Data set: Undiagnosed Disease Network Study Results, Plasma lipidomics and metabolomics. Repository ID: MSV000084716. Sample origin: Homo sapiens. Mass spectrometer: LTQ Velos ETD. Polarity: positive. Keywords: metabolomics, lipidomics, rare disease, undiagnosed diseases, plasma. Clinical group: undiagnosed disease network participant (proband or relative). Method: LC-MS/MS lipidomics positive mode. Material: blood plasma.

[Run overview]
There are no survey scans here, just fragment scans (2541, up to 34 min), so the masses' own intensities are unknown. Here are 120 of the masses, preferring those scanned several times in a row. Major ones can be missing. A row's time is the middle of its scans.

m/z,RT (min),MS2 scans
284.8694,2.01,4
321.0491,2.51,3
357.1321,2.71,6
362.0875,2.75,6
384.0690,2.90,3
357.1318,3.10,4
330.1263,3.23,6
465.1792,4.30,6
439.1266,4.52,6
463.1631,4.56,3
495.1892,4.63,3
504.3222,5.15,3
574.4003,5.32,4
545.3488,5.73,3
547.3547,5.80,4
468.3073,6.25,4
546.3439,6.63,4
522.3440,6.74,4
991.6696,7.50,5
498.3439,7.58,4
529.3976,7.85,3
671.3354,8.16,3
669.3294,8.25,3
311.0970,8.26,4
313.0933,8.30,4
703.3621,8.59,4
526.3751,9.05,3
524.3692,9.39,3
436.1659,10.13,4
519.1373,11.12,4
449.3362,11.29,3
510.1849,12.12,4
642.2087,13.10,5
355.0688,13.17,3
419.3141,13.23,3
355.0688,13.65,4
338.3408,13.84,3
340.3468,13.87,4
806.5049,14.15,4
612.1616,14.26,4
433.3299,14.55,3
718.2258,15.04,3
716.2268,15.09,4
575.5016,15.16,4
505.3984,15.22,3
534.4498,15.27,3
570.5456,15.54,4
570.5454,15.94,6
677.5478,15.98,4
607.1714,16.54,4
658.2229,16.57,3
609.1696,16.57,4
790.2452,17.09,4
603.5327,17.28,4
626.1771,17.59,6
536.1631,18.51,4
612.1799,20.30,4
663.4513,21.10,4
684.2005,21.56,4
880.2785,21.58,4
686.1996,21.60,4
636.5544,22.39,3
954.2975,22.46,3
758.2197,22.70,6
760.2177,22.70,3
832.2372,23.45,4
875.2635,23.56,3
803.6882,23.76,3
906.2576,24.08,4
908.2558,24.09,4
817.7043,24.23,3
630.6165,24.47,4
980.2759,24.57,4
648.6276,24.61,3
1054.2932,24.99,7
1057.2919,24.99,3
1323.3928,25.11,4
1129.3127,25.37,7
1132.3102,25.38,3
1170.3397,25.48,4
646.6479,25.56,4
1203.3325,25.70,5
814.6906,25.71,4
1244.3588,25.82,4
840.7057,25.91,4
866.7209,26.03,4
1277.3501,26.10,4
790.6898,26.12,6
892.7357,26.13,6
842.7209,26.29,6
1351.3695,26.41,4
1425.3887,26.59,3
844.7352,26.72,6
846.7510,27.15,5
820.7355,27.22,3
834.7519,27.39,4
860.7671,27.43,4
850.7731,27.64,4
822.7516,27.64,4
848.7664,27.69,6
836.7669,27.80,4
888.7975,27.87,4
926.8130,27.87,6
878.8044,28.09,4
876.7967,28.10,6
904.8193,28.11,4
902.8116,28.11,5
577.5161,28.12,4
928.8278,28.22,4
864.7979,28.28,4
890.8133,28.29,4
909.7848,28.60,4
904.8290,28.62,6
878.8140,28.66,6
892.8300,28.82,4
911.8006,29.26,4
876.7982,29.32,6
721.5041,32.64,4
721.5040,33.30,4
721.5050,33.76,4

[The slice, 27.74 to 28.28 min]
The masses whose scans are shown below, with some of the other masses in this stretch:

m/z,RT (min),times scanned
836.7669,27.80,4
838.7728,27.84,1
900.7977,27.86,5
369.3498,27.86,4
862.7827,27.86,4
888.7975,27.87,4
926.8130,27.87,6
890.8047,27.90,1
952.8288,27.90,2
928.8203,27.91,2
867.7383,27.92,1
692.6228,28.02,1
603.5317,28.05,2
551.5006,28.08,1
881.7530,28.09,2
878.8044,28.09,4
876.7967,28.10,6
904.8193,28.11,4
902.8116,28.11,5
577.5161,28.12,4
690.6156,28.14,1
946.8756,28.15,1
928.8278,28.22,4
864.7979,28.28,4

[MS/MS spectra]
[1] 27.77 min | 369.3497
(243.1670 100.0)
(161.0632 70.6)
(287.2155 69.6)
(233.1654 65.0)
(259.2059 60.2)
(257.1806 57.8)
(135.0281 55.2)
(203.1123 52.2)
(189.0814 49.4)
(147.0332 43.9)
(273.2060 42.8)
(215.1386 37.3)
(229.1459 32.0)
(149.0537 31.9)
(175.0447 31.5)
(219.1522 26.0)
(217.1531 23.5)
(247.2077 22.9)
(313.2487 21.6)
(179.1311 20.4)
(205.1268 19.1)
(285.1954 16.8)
Composition C27H45+; not identified further. This scan alone may not settle the call. Much of the strong signal is not assigned to this ion.

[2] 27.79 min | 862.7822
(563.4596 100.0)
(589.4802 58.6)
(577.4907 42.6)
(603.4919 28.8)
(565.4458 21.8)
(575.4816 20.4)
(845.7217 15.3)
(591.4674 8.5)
Composition C54H104NO6+; not identified further. This scan alone may not settle the call. Much of the strong signal is not assigned to this ion.

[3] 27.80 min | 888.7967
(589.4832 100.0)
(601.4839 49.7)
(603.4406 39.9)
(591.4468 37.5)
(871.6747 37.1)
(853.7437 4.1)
Tentative composition C56H106NO6+. This scan alone may not settle the call.

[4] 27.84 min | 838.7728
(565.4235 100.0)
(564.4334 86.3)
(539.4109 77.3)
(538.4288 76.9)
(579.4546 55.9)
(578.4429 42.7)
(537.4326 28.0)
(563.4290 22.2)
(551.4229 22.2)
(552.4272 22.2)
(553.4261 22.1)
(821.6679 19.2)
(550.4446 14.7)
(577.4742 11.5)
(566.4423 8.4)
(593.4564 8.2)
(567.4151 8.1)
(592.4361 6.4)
Tentative composition C52H102NO6+. The selected precursor is its M+2 isotope peak.

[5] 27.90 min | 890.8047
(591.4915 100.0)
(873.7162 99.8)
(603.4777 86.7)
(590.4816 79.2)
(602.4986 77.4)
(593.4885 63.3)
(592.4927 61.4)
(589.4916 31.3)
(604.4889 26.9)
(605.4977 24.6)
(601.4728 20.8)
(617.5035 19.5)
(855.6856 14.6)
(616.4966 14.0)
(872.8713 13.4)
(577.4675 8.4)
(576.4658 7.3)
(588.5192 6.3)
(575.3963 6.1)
Composition C56H106NO6+; not identified further. The selected precursor is its M+2 isotope peak.

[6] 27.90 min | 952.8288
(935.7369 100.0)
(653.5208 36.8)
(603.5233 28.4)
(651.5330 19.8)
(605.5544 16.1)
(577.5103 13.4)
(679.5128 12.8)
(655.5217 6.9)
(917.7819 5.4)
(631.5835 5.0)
Composition C61H110NO6+; not identified further. Much of the strong signal is not assigned to this ion.

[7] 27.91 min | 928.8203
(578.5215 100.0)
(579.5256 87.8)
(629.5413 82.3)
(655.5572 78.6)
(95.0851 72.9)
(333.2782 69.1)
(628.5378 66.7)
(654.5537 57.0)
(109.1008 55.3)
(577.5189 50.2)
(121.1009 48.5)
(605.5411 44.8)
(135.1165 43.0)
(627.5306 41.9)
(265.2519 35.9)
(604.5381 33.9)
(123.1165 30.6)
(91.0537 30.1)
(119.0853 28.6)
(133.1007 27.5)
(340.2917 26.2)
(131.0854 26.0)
Composition C59H108NO6+; not identified further. The selected precursor is its M+2 isotope peak.

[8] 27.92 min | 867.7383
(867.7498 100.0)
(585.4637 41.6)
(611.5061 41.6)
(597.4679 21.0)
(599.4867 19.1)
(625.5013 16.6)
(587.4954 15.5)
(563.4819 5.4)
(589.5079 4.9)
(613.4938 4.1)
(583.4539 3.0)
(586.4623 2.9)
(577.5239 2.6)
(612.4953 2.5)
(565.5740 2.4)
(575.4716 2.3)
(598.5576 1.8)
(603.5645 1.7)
Composition C54H100NaO6+; not identified further. This scan alone may not settle the call.

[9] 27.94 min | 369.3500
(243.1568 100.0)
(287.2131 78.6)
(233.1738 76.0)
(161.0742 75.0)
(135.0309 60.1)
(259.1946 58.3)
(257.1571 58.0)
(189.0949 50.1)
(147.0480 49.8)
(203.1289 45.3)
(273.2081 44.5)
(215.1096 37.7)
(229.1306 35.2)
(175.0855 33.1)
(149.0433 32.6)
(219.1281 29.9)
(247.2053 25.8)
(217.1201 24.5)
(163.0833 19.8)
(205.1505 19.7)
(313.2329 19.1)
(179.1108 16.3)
Composition C27H45+; not identified further. This scan alone may not settle the call. Much of the strong signal is not assigned to this ion.

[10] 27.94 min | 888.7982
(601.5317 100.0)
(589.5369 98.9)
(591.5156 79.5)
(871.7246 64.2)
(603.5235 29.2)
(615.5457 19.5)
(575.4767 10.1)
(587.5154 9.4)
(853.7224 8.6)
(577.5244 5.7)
Tentative composition C56H106NO6+.

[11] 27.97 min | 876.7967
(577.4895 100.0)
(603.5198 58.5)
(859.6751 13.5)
Tentative composition C55H106NO6+. This scan alone may not settle the call. Much of the strong signal is not assigned to this ion.

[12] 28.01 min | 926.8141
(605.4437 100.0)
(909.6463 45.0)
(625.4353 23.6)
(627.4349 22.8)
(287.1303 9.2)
Tentative composition C59H108NO6+. Much of the strong signal is not assigned to this ion.

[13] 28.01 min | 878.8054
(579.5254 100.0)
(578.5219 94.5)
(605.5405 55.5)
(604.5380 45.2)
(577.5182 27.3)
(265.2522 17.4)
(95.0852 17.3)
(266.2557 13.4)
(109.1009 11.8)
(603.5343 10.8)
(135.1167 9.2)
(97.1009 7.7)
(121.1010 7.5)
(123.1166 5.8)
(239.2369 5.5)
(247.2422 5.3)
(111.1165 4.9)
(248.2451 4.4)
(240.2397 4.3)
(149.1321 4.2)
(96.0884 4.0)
Tentative composition C55H106NO6+. The selected precursor is its M+2 isotope peak.

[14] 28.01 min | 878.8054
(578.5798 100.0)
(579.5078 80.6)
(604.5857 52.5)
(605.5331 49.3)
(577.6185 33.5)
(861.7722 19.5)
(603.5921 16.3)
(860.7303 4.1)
Composition C55H106NO6+; not identified further. The selected precursor is its M+2 isotope peak.

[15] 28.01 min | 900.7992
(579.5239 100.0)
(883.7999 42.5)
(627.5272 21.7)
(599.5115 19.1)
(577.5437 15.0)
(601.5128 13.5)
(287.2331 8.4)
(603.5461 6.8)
Composition C57H106NO6+; not identified further. This scan alone may not settle the call.

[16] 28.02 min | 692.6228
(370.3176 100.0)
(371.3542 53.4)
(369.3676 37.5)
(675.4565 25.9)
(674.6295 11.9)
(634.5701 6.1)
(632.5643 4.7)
Tentative composition C47H80NO2+. The selected precursor is its M+2 isotope peak.

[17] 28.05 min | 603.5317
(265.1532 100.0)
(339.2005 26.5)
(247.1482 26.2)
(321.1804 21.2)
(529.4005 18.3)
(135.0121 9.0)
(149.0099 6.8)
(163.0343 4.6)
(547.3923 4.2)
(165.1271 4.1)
Composition C39H71O4+; not identified further. This scan alone may not settle the call. Much of the strong signal is not assigned to this ion.

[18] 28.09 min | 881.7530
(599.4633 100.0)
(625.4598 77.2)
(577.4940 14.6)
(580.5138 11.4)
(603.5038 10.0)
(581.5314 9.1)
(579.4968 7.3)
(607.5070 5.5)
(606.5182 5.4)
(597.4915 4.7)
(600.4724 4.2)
C55H102NaO6+; most likely C55H102O6 as [M+Na]+. No structure assigned. This scan alone may not settle the call. Estimated probability 0.90.
Assigned peaks: 577.4940 C38H66NaO2+; 599.4633 C36H64NaO5+; 607.5070 C39H68NaO3+

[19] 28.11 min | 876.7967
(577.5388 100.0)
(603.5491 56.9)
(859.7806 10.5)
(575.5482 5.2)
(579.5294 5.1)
Appears at about the same time as scan 18, and the two masses fit one molecule, C55H102O6, as [M+Na]+ there and [M+NH4]+ here. The ion is then C55H106NO6+.

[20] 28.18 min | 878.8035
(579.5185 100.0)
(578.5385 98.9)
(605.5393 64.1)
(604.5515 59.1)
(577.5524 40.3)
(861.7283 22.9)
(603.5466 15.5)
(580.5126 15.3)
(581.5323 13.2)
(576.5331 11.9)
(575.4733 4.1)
Tentative composition C55H106NO6+. The selected precursor is its M+2 isotope peak.

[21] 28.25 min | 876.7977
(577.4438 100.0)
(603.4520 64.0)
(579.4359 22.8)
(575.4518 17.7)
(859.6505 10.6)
Elutes with scan 18, and the two masses fit one molecule, C55H102O6, as [M+Na]+ there and [M+NH4]+ here. The ion is then C55H106NO6+.

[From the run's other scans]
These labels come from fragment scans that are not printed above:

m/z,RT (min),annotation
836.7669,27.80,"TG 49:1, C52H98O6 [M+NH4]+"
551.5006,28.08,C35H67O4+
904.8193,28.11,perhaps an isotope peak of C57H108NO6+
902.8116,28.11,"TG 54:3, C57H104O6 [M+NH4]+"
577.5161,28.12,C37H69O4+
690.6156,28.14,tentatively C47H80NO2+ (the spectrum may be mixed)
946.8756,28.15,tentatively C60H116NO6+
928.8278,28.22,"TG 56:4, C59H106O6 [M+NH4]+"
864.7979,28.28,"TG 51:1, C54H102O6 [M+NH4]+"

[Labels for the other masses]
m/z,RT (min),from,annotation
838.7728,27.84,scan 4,perhaps an isotope peak of C52H102NO6+
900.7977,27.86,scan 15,probably C57H106NO6+
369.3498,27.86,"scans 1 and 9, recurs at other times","probably C27H45+ (the spectrum may be mixed) (perhaps background, or a peak's tail)"
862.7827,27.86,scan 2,probably C54H104NO6+ (the spectrum may be mixed)
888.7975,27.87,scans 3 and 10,tentatively C56H106NO6+
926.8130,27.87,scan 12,tentatively C59H108NO6+ (the spectrum may be mixed)
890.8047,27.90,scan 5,perhaps an isotope peak of C56H106NO6+
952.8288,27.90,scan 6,probably C61H110NO6+ (the spectrum may be mixed)
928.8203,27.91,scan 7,perhaps an isotope peak of C59H108NO6+
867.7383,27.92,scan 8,probably C54H100NaO6+
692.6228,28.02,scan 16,perhaps an isotope peak of C47H80NO2+
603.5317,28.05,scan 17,probably C39H71O4+ (the spectrum may be mixed)
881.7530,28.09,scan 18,probably C55H102O6 [M+Na]+
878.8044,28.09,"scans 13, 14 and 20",perhaps an isotope peak of C55H106NO6+
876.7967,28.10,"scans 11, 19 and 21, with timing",probably [M+NH4]+ of the molecule that gives 881.7530 (C55H102O6)

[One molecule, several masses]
- At 28.09 min, 2 masses probably come from one molecule, C55H102O6: 881.7530 [M+Na]+ and 876.7967 [M+NH4]+.